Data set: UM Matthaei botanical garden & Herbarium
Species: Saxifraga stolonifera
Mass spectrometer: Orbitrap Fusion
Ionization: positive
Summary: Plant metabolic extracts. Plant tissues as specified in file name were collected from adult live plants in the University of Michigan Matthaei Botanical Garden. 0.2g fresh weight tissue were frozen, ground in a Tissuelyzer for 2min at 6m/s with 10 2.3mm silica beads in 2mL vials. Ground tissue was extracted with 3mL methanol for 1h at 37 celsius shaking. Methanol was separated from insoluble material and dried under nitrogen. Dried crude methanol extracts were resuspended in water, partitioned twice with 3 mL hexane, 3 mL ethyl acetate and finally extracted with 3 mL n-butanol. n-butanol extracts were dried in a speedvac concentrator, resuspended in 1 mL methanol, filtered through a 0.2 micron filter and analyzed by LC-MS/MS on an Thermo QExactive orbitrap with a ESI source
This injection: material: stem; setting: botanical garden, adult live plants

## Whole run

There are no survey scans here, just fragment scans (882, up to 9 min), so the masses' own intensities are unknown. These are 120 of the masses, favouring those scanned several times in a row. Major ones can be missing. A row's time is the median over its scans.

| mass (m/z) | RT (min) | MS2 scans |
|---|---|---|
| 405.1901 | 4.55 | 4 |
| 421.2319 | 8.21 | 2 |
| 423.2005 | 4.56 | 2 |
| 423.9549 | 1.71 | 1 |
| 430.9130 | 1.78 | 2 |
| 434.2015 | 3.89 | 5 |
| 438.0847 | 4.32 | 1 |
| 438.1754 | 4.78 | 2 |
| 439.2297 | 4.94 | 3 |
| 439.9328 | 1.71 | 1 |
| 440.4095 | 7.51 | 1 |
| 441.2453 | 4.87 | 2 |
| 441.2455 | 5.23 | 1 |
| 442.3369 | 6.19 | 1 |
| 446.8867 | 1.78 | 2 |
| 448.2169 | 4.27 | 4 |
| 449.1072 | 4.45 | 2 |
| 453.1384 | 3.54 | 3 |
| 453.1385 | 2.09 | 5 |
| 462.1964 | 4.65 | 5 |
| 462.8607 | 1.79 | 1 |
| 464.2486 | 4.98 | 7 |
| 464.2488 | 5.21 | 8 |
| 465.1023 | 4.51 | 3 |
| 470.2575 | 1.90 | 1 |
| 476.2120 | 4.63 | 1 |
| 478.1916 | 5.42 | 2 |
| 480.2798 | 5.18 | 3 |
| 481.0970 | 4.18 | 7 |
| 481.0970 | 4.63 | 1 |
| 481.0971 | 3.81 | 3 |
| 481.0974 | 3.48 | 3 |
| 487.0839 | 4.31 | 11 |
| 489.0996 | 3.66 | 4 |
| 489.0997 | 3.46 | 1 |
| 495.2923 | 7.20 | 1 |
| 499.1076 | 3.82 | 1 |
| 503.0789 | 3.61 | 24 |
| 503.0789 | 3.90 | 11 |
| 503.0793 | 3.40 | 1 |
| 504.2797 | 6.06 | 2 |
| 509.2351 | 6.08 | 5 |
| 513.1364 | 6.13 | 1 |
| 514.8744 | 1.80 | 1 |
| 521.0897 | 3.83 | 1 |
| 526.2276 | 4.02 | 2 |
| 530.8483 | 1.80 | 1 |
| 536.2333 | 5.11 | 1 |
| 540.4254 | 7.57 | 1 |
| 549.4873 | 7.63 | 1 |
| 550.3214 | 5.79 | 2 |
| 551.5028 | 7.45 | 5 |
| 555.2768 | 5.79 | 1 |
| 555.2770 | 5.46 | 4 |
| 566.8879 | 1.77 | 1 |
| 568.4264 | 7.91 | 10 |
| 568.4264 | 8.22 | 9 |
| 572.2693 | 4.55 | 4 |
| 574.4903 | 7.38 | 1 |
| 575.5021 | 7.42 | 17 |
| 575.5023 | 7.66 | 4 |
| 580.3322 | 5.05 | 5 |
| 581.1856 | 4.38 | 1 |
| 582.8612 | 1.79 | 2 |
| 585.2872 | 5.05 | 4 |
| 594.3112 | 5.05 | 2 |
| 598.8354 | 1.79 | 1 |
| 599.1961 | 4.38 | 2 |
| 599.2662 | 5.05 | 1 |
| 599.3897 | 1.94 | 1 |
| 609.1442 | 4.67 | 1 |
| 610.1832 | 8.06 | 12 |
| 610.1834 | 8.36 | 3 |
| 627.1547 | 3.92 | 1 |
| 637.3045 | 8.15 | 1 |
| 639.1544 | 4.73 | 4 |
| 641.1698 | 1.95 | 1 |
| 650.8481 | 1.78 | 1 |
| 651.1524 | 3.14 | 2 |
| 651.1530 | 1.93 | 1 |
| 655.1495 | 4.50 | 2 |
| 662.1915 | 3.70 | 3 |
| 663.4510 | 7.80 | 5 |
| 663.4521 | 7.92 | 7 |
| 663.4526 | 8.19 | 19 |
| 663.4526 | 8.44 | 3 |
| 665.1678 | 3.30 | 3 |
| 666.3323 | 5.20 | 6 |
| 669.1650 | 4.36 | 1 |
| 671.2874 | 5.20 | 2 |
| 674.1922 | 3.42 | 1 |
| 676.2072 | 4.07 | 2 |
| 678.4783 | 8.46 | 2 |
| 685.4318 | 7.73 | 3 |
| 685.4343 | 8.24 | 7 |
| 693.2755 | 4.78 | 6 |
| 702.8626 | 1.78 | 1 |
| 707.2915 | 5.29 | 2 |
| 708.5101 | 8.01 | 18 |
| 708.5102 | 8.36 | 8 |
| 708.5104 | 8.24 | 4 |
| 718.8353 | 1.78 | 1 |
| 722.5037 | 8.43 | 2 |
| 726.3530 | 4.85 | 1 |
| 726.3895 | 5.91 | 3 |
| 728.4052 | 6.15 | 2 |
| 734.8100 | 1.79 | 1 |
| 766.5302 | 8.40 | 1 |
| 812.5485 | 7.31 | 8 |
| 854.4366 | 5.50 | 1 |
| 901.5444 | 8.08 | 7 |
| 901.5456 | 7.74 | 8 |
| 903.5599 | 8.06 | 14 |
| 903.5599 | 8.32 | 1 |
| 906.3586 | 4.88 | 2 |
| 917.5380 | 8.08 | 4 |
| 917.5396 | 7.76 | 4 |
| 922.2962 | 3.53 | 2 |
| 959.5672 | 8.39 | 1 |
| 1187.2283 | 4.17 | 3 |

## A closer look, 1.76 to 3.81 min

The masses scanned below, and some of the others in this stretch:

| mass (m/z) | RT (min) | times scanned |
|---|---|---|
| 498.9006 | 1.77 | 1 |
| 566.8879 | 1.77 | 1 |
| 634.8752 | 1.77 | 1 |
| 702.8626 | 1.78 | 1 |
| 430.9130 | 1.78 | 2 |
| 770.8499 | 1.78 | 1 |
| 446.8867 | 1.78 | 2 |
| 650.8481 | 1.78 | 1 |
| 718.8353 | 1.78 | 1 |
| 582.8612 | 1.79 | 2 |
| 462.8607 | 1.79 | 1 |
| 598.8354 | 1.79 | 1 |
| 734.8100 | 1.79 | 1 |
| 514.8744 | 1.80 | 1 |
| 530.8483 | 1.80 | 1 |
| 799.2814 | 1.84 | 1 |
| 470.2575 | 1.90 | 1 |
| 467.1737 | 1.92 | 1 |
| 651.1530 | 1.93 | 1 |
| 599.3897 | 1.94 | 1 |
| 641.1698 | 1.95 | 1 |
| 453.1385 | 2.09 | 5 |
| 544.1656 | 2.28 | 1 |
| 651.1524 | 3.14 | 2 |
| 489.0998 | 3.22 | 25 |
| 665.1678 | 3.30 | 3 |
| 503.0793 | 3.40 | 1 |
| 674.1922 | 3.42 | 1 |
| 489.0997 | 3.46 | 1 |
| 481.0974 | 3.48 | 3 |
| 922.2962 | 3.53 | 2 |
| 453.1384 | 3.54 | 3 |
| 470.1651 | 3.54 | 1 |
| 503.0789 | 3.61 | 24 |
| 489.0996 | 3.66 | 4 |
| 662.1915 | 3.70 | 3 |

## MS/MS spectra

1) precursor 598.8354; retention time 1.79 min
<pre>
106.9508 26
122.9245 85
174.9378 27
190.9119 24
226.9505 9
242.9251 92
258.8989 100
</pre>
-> Likely inorganic or metal-containing ion. (p = 0.80)

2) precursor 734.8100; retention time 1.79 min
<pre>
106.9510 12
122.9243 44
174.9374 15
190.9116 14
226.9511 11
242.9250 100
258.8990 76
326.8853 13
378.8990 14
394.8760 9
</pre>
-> Probably not a sample metabolite as such: salt cluster ion, C10O10F15Na4K2+. (p = 0.88)

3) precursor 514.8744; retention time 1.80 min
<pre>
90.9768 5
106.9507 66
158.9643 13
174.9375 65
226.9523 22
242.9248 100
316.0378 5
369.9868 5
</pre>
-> Likely inorganic or metal-containing ion. (p = 0.80)

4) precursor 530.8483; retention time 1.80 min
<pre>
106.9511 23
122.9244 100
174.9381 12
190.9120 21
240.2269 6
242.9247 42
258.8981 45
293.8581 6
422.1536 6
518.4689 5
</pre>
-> Likely inorganic or metal-containing ion. (p = 0.80)

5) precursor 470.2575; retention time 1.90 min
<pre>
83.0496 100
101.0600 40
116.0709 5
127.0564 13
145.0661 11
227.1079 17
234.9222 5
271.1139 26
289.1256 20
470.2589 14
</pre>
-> Fragments with one fitting formula: 116.0709 C5H10NO2+, 101.0600 C5H9O2+, 83.0496 C5H7O+.

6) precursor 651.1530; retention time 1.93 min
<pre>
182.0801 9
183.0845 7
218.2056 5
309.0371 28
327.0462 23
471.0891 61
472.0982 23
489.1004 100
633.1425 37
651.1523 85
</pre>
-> C27H32NaO17+; most likely C27H32O17 as [M+Na]+. No structure assigned. (p = 0.97).
Peak formulas, by exact mass:
m/z 309.0371 C15H10NaO6+
m/z 327.0462 C15H12NaO7+
m/z 471.0891 C21H20NaO11+
m/z 472.0982 C21H21NaO11+•
m/z 489.1004 C21H22NaO12+
m/z 633.1425 C27H30NaO16+ (loss of H2O)
m/z 651.1523 C27H32NaO17+ precursor

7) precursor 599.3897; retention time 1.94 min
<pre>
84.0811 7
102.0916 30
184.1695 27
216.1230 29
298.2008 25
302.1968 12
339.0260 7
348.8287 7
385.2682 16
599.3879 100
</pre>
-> Fragments with one fitting formula: 102.0916 C5H12NO+, 84.0811 C5H10N+. Possible markers: 84.0811 (lysine or pipecolate immonium).

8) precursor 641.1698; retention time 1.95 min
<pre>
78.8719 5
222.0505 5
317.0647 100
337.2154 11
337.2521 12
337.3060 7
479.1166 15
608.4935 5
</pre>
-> Best ion formula, uncertain: C28H33O17+. (p = 0.86).
Peak formulas, by exact mass:
m/z 317.0647 C16H13O7+
m/z 479.1166 C22H23O12+
Candidates for C28H32O17 [M+H]+, with the chance of each:
COc1c(-c2ccc(OC3OC(CO)C(O)C(O)C3O)c(O)c2)oc2cc(OC3OC(CO)C(O)C(O)C3O)cc(O)c2c1=O 0.12
COc1cc(-c2oc3cc(OC4OC(COC5OC(CO)C(O)C(O)C5O)C(O)C(O)C4O)cc(O)c3c(=O)c2O)ccc1O 0.03
something else 0.85

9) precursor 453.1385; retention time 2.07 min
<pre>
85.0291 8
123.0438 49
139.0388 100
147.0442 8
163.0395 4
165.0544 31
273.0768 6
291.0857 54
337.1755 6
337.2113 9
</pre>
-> C21H25O11+; most likely C21H24O11 as [M+H]+. No structure assigned. (p = 0.98). Class: Flavonoids.
Peak formulas, by exact mass:
m/z 85.0291 C4H5O2+
m/z 123.0438 C7H7O2+
m/z 139.0388 C7H7O3+
m/z 147.0442 C9H7O2+
m/z 163.0395 C9H7O3+
m/z 165.0544 C9H9O3+
m/z 273.0768 C15H13O5+
m/z 291.0857 C15H15O6+
Candidates for C21H24O11 [M+H]+, with the chance of each:
Catechin 7-O-glucopyranoside, OCC1OC(Oc2cc(O)c3c(c2)OC(c2ccc(O)c(O)c2)C(O)C3)C(O)C(O)C1O 0.50
Catechin-5-O-glucoside, OCC1OC(Oc2cc(O)cc3c2CC(O)C(c2ccc(O)c(O)c2)O3)C(O)C(O)C1O 0.17
Catechin 4'-O-glucopyranoside, OCC1OC(Oc2ccc(C3Oc4cc(O)cc(O)c4CC3O)cc2O)C(O)C(O)C1O 0.07
Catechin 3'-glucoside, OCC1OC(Oc2cc(C3Oc4cc(O)cc(O)c4CC3O)ccc2O)C(O)C(O)C1O 0.05
something else 0.21

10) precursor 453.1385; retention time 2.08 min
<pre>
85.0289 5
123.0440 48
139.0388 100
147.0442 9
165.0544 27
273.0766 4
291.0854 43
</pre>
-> C21H25O11+; most likely C21H24O11 as [M+H]+. No structure assigned. (p = 0.99).
Peak formulas, by exact mass:
m/z 85.0289 C4H5O2+
m/z 123.0440 C7H7O2+
m/z 139.0388 C7H7O3+
m/z 147.0442 C9H7O2+
m/z 165.0544 C9H9O3+
m/z 273.0766 C15H13O5+
m/z 291.0854 C15H15O6+
Candidates for C21H24O11 [M+H]+, with the chance of each:
Catechin 7-O-glucopyranoside, OCC1OC(Oc2cc(O)c3c(c2)OC(c2ccc(O)c(O)c2)C(O)C3)C(O)C(O)C1O 0.50
Catechin-5-O-glucoside, OCC1OC(Oc2cc(O)cc3c2CC(O)C(c2ccc(O)c(O)c2)O3)C(O)C(O)C1O 0.17
Catechin 4'-O-glucopyranoside, OCC1OC(Oc2ccc(C3Oc4cc(O)cc(O)c4CC3O)cc2O)C(O)C(O)C1O 0.07
Catechin 3'-glucoside, OCC1OC(Oc2cc(C3Oc4cc(O)cc(O)c4CC3O)ccc2O)C(O)C(O)C1O 0.05
something else 0.21

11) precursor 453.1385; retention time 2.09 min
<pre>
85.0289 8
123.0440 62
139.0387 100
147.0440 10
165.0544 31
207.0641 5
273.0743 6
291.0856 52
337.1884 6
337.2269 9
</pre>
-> C21H25O11+; most likely C21H24O11 as [M+H]+. No structure assigned. (p = 0.98). Class: Flavonoids.
Peak formulas, by exact mass:
m/z 85.0289 C4H5O2+
m/z 123.0440 C7H7O2+
m/z 139.0387 C7H7O3+
m/z 147.0440 C9H7O2+
m/z 165.0544 C9H9O3+
m/z 291.0856 C15H15O6+
Candidates for C21H24O11 [M+H]+, with the chance of each:
Catechin 7-O-glucopyranoside, OCC1OC(Oc2cc(O)c3c(c2)OC(c2ccc(O)c(O)c2)C(O)C3)C(O)C(O)C1O 0.50
Catechin-5-O-glucoside, OCC1OC(Oc2cc(O)cc3c2CC(O)C(c2ccc(O)c(O)c2)O3)C(O)C(O)C1O 0.17
Catechin 4'-O-glucopyranoside, OCC1OC(Oc2ccc(C3Oc4cc(O)cc(O)c4CC3O)cc2O)C(O)C(O)C1O 0.07
Catechin 3'-glucoside, OCC1OC(Oc2cc(C3Oc4cc(O)cc(O)c4CC3O)ccc2O)C(O)C(O)C1O 0.05
something else 0.21

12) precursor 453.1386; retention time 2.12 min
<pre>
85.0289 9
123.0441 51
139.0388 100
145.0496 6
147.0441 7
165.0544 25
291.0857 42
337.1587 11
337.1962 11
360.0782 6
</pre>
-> C21H25O11+; most likely C21H24O11 as [M+H]+. No structure assigned. (p = 0.96). Class: Flavonoids.
Peak formulas, by exact mass:
m/z 85.0289 C4H5O2+
m/z 123.0441 C7H7O2+
m/z 139.0388 C7H7O3+
m/z 145.0496 C6H9O4+
m/z 147.0441 C9H7O2+
m/z 165.0544 C9H9O3+
m/z 291.0857 C15H15O6+
Candidates for C21H24O11 [M+H]+, with the chance of each:
Catechin 7-O-glucopyranoside, OCC1OC(Oc2cc(O)c3c(c2)OC(c2ccc(O)c(O)c2)C(O)C3)C(O)C(O)C1O 0.50
Catechin-5-O-glucoside, OCC1OC(Oc2cc(O)cc3c2CC(O)C(c2ccc(O)c(O)c2)O3)C(O)C(O)C1O 0.17
Catechin 4'-O-glucopyranoside, OCC1OC(Oc2ccc(C3Oc4cc(O)cc(O)c4CC3O)cc2O)C(O)C(O)C1O 0.07
Catechin 3'-glucoside, OCC1OC(Oc2cc(C3Oc4cc(O)cc(O)c4CC3O)ccc2O)C(O)C(O)C1O 0.05
something else 0.21

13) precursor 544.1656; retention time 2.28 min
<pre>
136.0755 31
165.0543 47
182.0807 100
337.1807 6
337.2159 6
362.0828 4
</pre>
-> Formula candidates: C27H30NO9S+, score 0.09.

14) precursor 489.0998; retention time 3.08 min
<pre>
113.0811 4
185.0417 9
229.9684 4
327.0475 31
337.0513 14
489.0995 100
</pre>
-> C21H22NaO12+; most likely C21H22O12 as [M+Na]+. No structure assigned. (p = 0.99).
Peak formulas, by exact mass:
m/z 185.0417 C6H10NaO5+
m/z 327.0475 C15H12NaO7+
m/z 489.0995 C21H22NaO12+ precursor
Candidates for C21H22O12 [M+Na]+, with the chance of each:
O=C1CC(c2cc(O)c(O)c(O)c2)Oc2cc(OC3OC(CO)C(O)C(O)C3O)cc(O)c21 0.13
something else 0.87

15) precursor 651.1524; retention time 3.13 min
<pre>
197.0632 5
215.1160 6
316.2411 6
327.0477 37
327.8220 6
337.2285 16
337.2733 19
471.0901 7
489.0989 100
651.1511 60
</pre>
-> Best ion formula, uncertain: C27H32NaO17+. (p = 0.90).
Peak formulas, by exact mass:
m/z 327.0477 C15H12NaO7+
m/z 471.0901 C21H20NaO11+
m/z 489.0989 C21H22NaO12+
m/z 651.1511 C27H32NaO17+ precursor

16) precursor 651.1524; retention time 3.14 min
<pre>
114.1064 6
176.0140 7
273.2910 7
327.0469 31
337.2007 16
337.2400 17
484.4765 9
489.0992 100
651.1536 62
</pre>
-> Ion formula C27H32NaO17+; adduct and structure open. (p = 0.91).
Peak formulas, by exact mass:
m/z 327.0469 C15H12NaO7+
m/z 337.2007 C19H29O5+
m/z 489.0992 C21H22NaO12+
m/z 651.1536 C27H32NaO17+ precursor

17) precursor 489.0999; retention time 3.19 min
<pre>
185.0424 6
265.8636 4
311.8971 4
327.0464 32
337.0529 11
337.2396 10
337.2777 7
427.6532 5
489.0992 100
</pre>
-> C21H22NaO12+; most likely C21H22O12 as [M+Na]+. No structure assigned. (p = 0.93). Class: Flavonoids.
Peak formulas, by exact mass:
m/z 185.0424 C6H10NaO5+
m/z 327.0464 C15H12NaO7+
m/z 337.0529 C13H14NaO9+
m/z 489.0992 C21H22NaO12+ precursor
Candidates for C21H22O12 [M+Na]+, with the chance of each:
O=C1CC(c2cc(O)c(O)c(O)c2)Oc2cc(OC3OC(CO)C(O)C(O)C3O)cc(O)c21 0.12
something else 0.88

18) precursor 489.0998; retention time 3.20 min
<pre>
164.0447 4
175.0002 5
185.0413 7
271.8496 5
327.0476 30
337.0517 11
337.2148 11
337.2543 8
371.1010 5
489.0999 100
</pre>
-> Ion formula C21H22NaO12+; adduct and structure open. (p = 0.90).
Peak formulas, by exact mass:
m/z 175.0002 C7H4NaO4+
m/z 185.0413 C6H10NaO5+
m/z 327.0476 C15H12NaO7+
m/z 337.0517 C13H14NaO9+
m/z 489.0999 C21H22NaO12+ precursor
Candidates for C21H22O12 [M+Na]+, with the chance of each:
Taxifolin-3-glucoside, O=C1c2c(O)cc(O)cc2OC(c2ccc(O)c(O)c2)C1OC1OC(CO)C(O)C(O)C1O 0.12
CC1OC(OC2C(=O)c3c(O)cc(O)cc3OC2c2ccc(O)c(O)c2)C(O)C(OO)C1O 0.04
something else 0.84

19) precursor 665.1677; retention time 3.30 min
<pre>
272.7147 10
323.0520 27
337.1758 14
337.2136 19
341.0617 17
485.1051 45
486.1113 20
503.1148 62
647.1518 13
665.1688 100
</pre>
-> C28H34NaO17+; most likely C28H34O17 as [M+Na]+. No structure assigned. (p = 0.93).
Peak formulas, by exact mass:
m/z 323.0520 C16H12NaO6+
m/z 337.2136 C21H30NaO2+
m/z 485.1051 C22H22NaO11+
m/z 503.1148 C22H24NaO12+
m/z 665.1688 C28H34NaO17+ precursor

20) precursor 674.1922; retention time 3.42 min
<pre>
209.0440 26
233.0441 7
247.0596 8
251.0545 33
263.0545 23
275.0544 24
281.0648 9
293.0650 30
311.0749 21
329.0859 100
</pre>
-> Ion formula C28H36NO18+; adduct and structure open. (p = 0.96).
Peak formulas, by exact mass:
m/z 209.0440 C10H9O5+
m/z 233.0441 C12H9O5+
m/z 247.0596 C13H11O5+
m/z 251.0545 C12H11O6+
m/z 263.0545 C13H11O6+
m/z 275.0544 C14H11O6+
m/z 281.0648 C13H13O7+
m/z 293.0650 C14H13O7+
m/z 311.0749 C14H15O8+
m/z 329.0859 C14H17O9+

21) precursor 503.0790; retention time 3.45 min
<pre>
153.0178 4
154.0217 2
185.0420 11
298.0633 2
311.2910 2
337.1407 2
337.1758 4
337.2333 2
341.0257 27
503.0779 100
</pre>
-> C21H20NaO13+; most likely C21H20O13 as [M+Na]+. No structure assigned. (p = 0.95).
Peak formulas, by exact mass:
m/z 153.0178 C7H5O4+
m/z 185.0420 C6H10NaO5+
m/z 341.0257 C15H10NaO8+
m/z 503.0779 C21H20NaO13+ precursor
Candidates for C21H20O13 [M+Na]+, with the chance of each:
Gossypin, O=c1c(O)c(-c2ccc(O)c(O)c2)oc2c(OC3OC(CO)C(O)C(O)C3O)c(O)cc(O)c12 0.17
Myricetin-3-O-galactoside, O=c1c(OC2OC(CO)C(O)C(O)C2O)c(-c2cc(O)c(O)c(O)c2)oc2cc(O)cc(O)c12 0.10
Quercetagitrin, O=c1c(O)c(-c2ccc(O)c(O)c2)oc2cc(OC3OC(CO)C(O)C(O)C3O)c(O)c(O)c12 0.04
something else 0.69

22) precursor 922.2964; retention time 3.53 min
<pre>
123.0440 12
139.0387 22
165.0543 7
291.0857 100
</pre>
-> C42H52NO22+; most likely C21H24O11 as [2M+NH4]+. No structure assigned. This ion alone may not settle the call. (p = 0.77).
Peak formulas, by exact mass:
m/z 123.0440 C7H7O2+
m/z 139.0387 C7H7O3+
m/z 165.0543 C9H9O3+
m/z 291.0857 C15H15O6+

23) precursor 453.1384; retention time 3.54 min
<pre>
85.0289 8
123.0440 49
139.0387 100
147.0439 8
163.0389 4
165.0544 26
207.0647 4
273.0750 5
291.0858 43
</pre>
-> [M+H]+ of C21H24O11; a weak lead is Catechin 7-O-glucopyranoside, OCC1OC(Oc2cc(O)c3c(c2)OC(c2ccc(O)c(O)c2)C(O)C3)C(O)C(O)C1O or something close to it. (p = 0.50). Class: Flavonoids.
Peak formulas, by exact mass:
m/z 85.0289 C4H5O2+
m/z 123.0440 C7H7O2+
m/z 139.0387 C7H7O3+
m/z 147.0439 C9H7O2+
m/z 163.0389 C9H7O3+
m/z 165.0544 C9H9O3+
m/z 207.0647 C11H11O4+
m/z 273.0750 C15H13O5+
m/z 291.0858 C15H15O6+

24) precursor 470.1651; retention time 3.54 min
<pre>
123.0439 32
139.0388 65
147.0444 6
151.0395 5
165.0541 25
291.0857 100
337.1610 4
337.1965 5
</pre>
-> Comes out with scan 23, and the two masses fit one molecule, C21H24O11, as [M+H]+ there and [M+NH4]+ here. [M+NH4]+ of C21H24O11; a weak lead is Catechin 7-O-glucopyranoside, OCC1OC(Oc2cc(O)c3c(c2)OC(c2ccc(O)c(O)c2)C(O)C3)C(O)C(O)C1O or something close to it. (p = 0.53). Class: Flavonoids.
Peak formulas, by exact mass:
m/z 123.0439 C7H7O2+
m/z 139.0388 C7H7O3+
m/z 147.0444 C9H7O2+
m/z 151.0395 C8H7O3+
m/z 165.0541 C9H9O3+
m/z 291.0857 C15H15O6+
Candidates for C21H24O11 [M+NH4]+, with the chance of each:
Catechin 7-O-glucopyranoside, OCC1OC(Oc2cc(O)c3c(c2)OC(c2ccc(O)c(O)c2)C(O)C3)C(O)C(O)C1O 0.38
Catechin 3-O-glucose, OCC1OC(OC2Cc3c(O)cc(O)cc3OC2c2ccc(O)c(O)c2)C(O)C(O)C1O 0.11
Catechin-5-O-glucoside, OCC1OC(Oc2cc(O)cc3c2CC(O)C(c2ccc(O)c(O)c2)O3)C(O)C(O)C1O 0.10
Catechin 3'-glucoside, OCC1OC(Oc2cc(C3Oc4cc(O)cc(O)c4CC3O)ccc2O)C(O)C(O)C1O 0.04
Catechin 4'-O-glucopyranoside, OCC1OC(Oc2ccc(C3Oc4cc(O)cc(O)c4CC3O)cc2O)C(O)C(O)C1O 0.04
something else 0.33

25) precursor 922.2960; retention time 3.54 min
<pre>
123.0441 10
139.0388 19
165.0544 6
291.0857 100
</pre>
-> C42H52NO22+; most likely C21H24O11 as [2M+NH4]+. No structure assigned. This ion alone may not settle the call. (p = 0.81).
Peak formulas, by exact mass:
m/z 123.0441 C7H7O2+
m/z 139.0388 C7H7O3+
m/z 165.0544 C9H9O3+
m/z 291.0857 C15H15O6+

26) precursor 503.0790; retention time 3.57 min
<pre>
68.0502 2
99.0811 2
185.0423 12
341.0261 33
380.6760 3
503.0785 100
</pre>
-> [M+Na]+ of C21H20O13; a weak lead is Myricetin-3-O-galactoside, O=c1c(OC2OC(CO)C(O)C(O)C2O)c(-c2cc(O)c(O)c(O)c2)oc2cc(O)cc(O)c12 or something close to it. (p = 0.52).
Peak formulas, by exact mass:
m/z 99.0811 C6H11O+
m/z 185.0423 C6H10NaO5+
m/z 341.0261 C15H10NaO8+
m/z 503.0785 C21H20NaO13+ precursor
Candidates for C21H20O13 [M+Na]+, with the chance of each:
Myricetin-3-O-galactoside, O=c1c(OC2OC(CO)C(O)C(O)C2O)c(-c2cc(O)c(O)c(O)c2)oc2cc(O)cc(O)c12 0.41
O=c1c(OC2(CO)OCC(O)C(O)C2O)c(-c2cc(O)c(O)c(O)c2)oc2cc(O)cc(O)c12 0.05
something else 0.54

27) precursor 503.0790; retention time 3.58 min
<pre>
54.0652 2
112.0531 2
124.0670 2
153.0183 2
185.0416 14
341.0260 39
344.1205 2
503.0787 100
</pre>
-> C21H20NaO13+; most likely C21H20O13 as [M+Na]+. No structure assigned. (p = 0.95).
Peak formulas, by exact mass:
m/z 153.0183 C7H5O4+
m/z 185.0416 C6H10NaO5+
m/z 341.0260 C15H10NaO8+
m/z 503.0787 C21H20NaO13+ precursor
Candidates for C21H20O13 [M+Na]+, with the chance of each:
Gossypin, O=c1c(O)c(-c2ccc(O)c(O)c2)oc2c(OC3OC(CO)C(O)C(O)C3O)c(O)cc(O)c12 0.17
Myricetin-3-O-galactoside, O=c1c(OC2OC(CO)C(O)C(O)C2O)c(-c2cc(O)c(O)c(O)c2)oc2cc(O)cc(O)c12 0.10
Quercetagitrin, O=c1c(O)c(-c2ccc(O)c(O)c2)oc2cc(OC3OC(CO)C(O)C(O)C3O)c(O)c(O)c12 0.04
something else 0.69

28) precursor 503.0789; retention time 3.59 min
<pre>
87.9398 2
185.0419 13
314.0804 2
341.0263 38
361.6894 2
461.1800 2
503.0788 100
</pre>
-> [M+Na]+ of C21H20O13; a weak lead is Myricetin-3-O-galactoside, O=c1c(OC2OC(CO)C(O)C(O)C2O)c(-c2cc(O)c(O)c(O)c2)oc2cc(O)cc(O)c12 or something close to it. (p = 0.53).
Peak formulas, by exact mass:
m/z 185.0419 C6H10NaO5+
m/z 341.0263 C15H10NaO8+
m/z 503.0788 C21H20NaO13+ precursor

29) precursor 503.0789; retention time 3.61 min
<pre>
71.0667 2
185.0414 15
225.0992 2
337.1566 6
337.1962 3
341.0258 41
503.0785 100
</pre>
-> C21H20NaO13+; most likely C21H20O13 as [M+Na]+. No structure assigned. (p = 0.75).
Peak formulas, by exact mass:
m/z 185.0414 C6H10NaO5+
m/z 341.0258 C15H10NaO8+
m/z 503.0785 C21H20NaO13+ precursor
Candidates for C21H20O13 [M+Na]+, with the chance of each:
Myricetin-3-O-galactoside, O=c1c(OC2OC(CO)C(O)C(O)C2O)c(-c2cc(O)c(O)c(O)c2)oc2cc(O)cc(O)c12 0.22
something else 0.78

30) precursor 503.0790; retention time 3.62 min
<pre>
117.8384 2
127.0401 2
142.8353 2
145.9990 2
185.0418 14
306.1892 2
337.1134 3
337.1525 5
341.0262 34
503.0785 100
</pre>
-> C21H20NaO13+; most likely C21H20O13 as [M+Na]+. No structure assigned. This scan alone may not settle the call. (p = 0.79).
Peak formulas, by exact mass:
m/z 127.0401 C6H7O3+
m/z 185.0418 C6H10NaO5+
m/z 341.0262 C15H10NaO8+
m/z 503.0785 C21H20NaO13+ precursor
Candidates for C21H20O13 [M+Na]+, with the chance of each:
Myricetin-3-O-galactoside, O=c1c(OC2OC(CO)C(O)C(O)C2O)c(-c2cc(O)c(O)c(O)c2)oc2cc(O)cc(O)c12 0.43
something else 0.57

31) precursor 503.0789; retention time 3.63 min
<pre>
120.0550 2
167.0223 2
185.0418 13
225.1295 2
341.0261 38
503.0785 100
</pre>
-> [M+Na]+ of C21H20O13; a weak lead is Myricetin-3-O-galactoside, O=c1c(OC2OC(CO)C(O)C(O)C2O)c(-c2cc(O)c(O)c(O)c2)oc2cc(O)cc(O)c12 or something close to it. (p = 0.53).
Peak formulas, by exact mass:
m/z 185.0418 C6H10NaO5+
m/z 341.0261 C15H10NaO8+
m/z 503.0785 C21H20NaO13+ precursor

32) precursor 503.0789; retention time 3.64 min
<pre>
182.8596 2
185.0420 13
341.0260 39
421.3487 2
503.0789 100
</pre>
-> [M+Na]+ of C21H20O13; a weak lead is Myricetin-3-O-galactoside, O=c1c(OC2OC(CO)C(O)C(O)C2O)c(-c2cc(O)c(O)c(O)c2)oc2cc(O)cc(O)c12 or something close to it. (p = 0.53).
Peak formulas, by exact mass:
m/z 185.0420 C6H10NaO5+
m/z 341.0260 C15H10NaO8+
m/z 503.0789 C21H20NaO13+ precursor

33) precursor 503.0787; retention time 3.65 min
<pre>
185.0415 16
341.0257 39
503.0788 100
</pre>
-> [M+Na]+ of C21H20O13; a weak lead is Myricetin-3-O-galactoside, O=c1c(OC2OC(CO)C(O)C(O)C2O)c(-c2cc(O)c(O)c(O)c2)oc2cc(O)cc(O)c12 or something close to it. (p = 0.52).
Peak formulas, by exact mass:
m/z 185.0415 C6H10NaO5+
m/z 341.0257 C15H10NaO8+
m/z 503.0788 C21H20NaO13+ precursor
Candidates for C21H20O13 [M+Na]+, with the chance of each:
Myricetin-3-O-galactoside, O=c1c(OC2OC(CO)C(O)C(O)C2O)c(-c2cc(O)c(O)c(O)c2)oc2cc(O)cc(O)c12 0.41
O=c1c(OC2(CO)OCC(O)C(O)C2O)c(-c2cc(O)c(O)c(O)c2)oc2cc(O)cc(O)c12 0.04
something else 0.55

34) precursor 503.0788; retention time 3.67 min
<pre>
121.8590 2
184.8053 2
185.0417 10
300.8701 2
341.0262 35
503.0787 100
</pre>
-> C21H20NaO13+; most likely C21H20O13 as [M+Na]+. No structure assigned. (p = 0.78).
Peak formulas, by exact mass:
m/z 185.0417 C6H10NaO5+
m/z 341.0262 C15H10NaO8+
m/z 503.0787 C21H20NaO13+ precursor
Candidates for C21H20O13 [M+Na]+, with the chance of each:
Myricetin-3-O-galactoside, O=c1c(OC2OC(CO)C(O)C(O)C2O)c(-c2cc(O)c(O)c(O)c2)oc2cc(O)cc(O)c12 0.41
O=c1c(-c2cc(O)c(O)c(O)c2)coc2cc(O)c(O)c(OC3OC(CO)C(O)C(O)C3O)c12 0.04
something else 0.55

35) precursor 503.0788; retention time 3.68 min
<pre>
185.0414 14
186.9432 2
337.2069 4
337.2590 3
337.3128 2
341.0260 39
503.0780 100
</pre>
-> Best ion formula, uncertain: C21H20NaO13+. (p = 0.61).
Peak formulas, by exact mass:
m/z 185.0414 C6H10NaO5+
m/z 341.0260 C15H10NaO8+
m/z 503.0780 C21H20NaO13+ precursor
Candidates for C21H20O13 [M+Na]+, with the chance of each:
Myricetin-3-O-galactoside, O=c1c(OC2OC(CO)C(O)C(O)C2O)c(-c2cc(O)c(O)c(O)c2)oc2cc(O)cc(O)c12 0.22
something else 0.78

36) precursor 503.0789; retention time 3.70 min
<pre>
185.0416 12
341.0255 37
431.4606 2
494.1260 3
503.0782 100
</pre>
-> [M+Na]+ of C21H20O13; a weak lead is Myricetin-3-O-galactoside, O=c1c(OC2OC(CO)C(O)C(O)C2O)c(-c2cc(O)c(O)c(O)c2)oc2cc(O)cc(O)c12 or something close to it. (p = 0.52).
Peak formulas, by exact mass:
m/z 185.0416 C6H10NaO5+
m/z 341.0255 C15H10NaO8+
m/z 503.0782 C21H20NaO13+ precursor
Candidates for C21H20O13 [M+Na]+, with the chance of each:
Myricetin-3-O-galactoside, O=c1c(OC2OC(CO)C(O)C(O)C2O)c(-c2cc(O)c(O)c(O)c2)oc2cc(O)cc(O)c12 0.48
something else 0.52

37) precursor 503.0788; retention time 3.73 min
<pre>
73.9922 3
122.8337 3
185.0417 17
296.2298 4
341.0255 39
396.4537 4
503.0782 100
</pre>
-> [M+Na]+ of C21H20O13; a weak lead is Myricetin-3-O-galactoside, O=c1c(OC2OC(CO)C(O)C(O)C2O)c(-c2cc(O)c(O)c(O)c2)oc2cc(O)cc(O)c12 or something close to it. (p = 0.52).
Peak formulas, by exact mass:
m/z 185.0417 C6H10NaO5+
m/z 341.0255 C15H10NaO8+
m/z 503.0782 C21H20NaO13+ precursor

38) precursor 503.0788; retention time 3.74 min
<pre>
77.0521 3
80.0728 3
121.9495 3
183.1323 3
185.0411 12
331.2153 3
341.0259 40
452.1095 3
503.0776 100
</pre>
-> [M+Na]+ of C21H20O13; a weak lead is Myricetin-3-O-galactoside, O=c1c(OC2OC(CO)C(O)C(O)C2O)c(-c2cc(O)c(O)c(O)c2)oc2cc(O)cc(O)c12 or something close to it. (p = 0.52).
Peak formulas, by exact mass:
m/z 341.0259 C15H10NaO8+
m/z 503.0776 C21H20NaO13+ precursor

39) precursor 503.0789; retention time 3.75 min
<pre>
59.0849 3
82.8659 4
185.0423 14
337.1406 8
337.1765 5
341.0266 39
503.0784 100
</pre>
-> C21H20NaO13+; most likely C21H20O13 as [M+Na]+. No structure assigned. (p = 0.95).
Peak formulas, by exact mass:
m/z 59.0849 C4H11+
m/z 185.0423 C6H10NaO5+
m/z 341.0266 C15H10NaO8+
m/z 503.0784 C21H20NaO13+ precursor
Candidates for C21H20O13 [M+Na]+, with the chance of each:
Gossypin, O=c1c(O)c(-c2ccc(O)c(O)c2)oc2c(OC3OC(CO)C(O)C(O)C3O)c(O)cc(O)c12 0.17
Myricetin-3-O-galactoside, O=c1c(OC2OC(CO)C(O)C(O)C2O)c(-c2cc(O)c(O)c(O)c2)oc2cc(O)cc(O)c12 0.10
Quercetagitrin, O=c1c(O)c(-c2ccc(O)c(O)c2)oc2cc(OC3OC(CO)C(O)C(O)C3O)c(O)c(O)c12 0.04
something else 0.69

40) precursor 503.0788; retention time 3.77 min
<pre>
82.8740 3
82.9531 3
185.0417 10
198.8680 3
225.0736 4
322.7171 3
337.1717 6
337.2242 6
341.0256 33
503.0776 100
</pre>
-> C21H20NaO13+; most likely C21H20O13 as [M+Na]+. No structure assigned. This scan alone may not settle the call. (p = 0.89).
Peak formulas, by exact mass:
m/z 185.0417 C6H10NaO5+
m/z 225.0736 C9H14NaO5+
m/z 341.0256 C15H10NaO8+
m/z 503.0776 C21H20NaO13+ precursor
Candidates for C21H20O13 [M+Na]+, with the chance of each:
Gossypin, O=c1c(O)c(-c2ccc(O)c(O)c2)oc2c(OC3OC(CO)C(O)C(O)C3O)c(O)cc(O)c12 0.13
Myricetin-3-O-galactoside, O=c1c(OC2OC(CO)C(O)C(O)C2O)c(-c2cc(O)c(O)c(O)c2)oc2cc(O)cc(O)c12 0.11
Quercetagitrin, O=c1c(O)c(-c2ccc(O)c(O)c2)oc2cc(OC3OC(CO)C(O)C(O)C3O)c(O)c(O)c12 0.05
something else 0.71

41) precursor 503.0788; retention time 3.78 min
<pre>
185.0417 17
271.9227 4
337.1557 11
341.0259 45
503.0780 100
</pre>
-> C21H20NaO13+; most likely C21H20O13 as [M+Na]+. No structure assigned. (p = 0.96).
Peak formulas, by exact mass:
m/z 185.0417 C6H10NaO5+
m/z 341.0259 C15H10NaO8+
m/z 503.0780 C21H20NaO13+ precursor
Candidates for C21H20O13 [M+Na]+, with the chance of each:
Gossypin, O=c1c(O)c(-c2ccc(O)c(O)c2)oc2c(OC3OC(CO)C(O)C(O)C3O)c(O)cc(O)c12 0.17
Myricetin-3-O-galactoside, O=c1c(OC2OC(CO)C(O)C(O)C2O)c(-c2cc(O)c(O)c(O)c2)oc2cc(O)cc(O)c12 0.13
Quercetagitrin, O=c1c(O)c(-c2ccc(O)c(O)c2)oc2cc(OC3OC(CO)C(O)C(O)C3O)c(O)c(O)c12 0.06
something else 0.64

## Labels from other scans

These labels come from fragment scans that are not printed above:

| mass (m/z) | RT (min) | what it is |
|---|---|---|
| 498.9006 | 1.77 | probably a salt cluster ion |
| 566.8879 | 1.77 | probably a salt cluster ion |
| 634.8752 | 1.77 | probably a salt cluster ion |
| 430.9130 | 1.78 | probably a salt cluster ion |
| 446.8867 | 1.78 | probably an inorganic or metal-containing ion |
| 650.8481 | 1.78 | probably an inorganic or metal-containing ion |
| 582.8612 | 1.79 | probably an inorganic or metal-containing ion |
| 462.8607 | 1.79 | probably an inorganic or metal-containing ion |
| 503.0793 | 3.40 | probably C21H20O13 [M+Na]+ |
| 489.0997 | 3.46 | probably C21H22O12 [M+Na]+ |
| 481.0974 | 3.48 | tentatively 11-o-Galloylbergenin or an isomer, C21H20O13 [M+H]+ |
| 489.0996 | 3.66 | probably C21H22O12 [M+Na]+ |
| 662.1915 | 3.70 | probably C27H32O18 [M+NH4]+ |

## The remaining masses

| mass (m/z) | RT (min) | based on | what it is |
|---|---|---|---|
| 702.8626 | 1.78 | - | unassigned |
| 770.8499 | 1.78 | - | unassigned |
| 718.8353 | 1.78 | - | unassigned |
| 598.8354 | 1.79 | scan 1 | probably an inorganic or metal-containing ion |
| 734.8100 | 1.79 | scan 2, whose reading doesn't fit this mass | unassigned |
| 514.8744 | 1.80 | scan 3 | probably an inorganic or metal-containing ion |
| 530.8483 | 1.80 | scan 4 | probably an inorganic or metal-containing ion |
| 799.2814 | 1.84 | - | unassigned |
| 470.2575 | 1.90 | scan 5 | unassigned |
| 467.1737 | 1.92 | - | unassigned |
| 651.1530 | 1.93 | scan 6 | probably C27H32O17 [M+Na]+ |
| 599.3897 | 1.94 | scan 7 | unassigned |
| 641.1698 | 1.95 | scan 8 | tentatively C28H33O17+ |
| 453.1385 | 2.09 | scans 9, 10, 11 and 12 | probably C21H24O11 [M+H]+ |
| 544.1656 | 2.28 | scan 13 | unassigned |
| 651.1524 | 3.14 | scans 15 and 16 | tentatively C27H32NaO17+ |
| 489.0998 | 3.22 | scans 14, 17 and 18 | probably C21H22O12 [M+Na]+ |
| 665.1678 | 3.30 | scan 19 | probably C28H34O17 [M+Na]+ |
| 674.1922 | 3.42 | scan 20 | C28H36NO18+ |
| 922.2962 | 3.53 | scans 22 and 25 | probably C21H24O11 [2M+NH4]+ |
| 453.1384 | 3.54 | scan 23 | tentatively Catechin 7-O-glucopyranoside or an isomer, C21H24O11 [M+H]+ |
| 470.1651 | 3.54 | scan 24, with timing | probably [M+NH4]+ of the molecule that gives 453.1384 (tentatively Catechin 7-O-glucopyranoside or an isomer) |
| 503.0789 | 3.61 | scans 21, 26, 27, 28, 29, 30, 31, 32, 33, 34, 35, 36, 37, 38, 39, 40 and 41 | tentatively Myricetin-3-O-galactoside or an isomer, C21H20O13 [M+Na]+ |

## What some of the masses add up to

- At 3.54 min, 2 masses probably come from one molecule, tentatively Catechin 7-O-glucopyranoside or an isomer (C21H24O11): 453.1384 [M+H]+ and 470.1651 [M+NH4]+.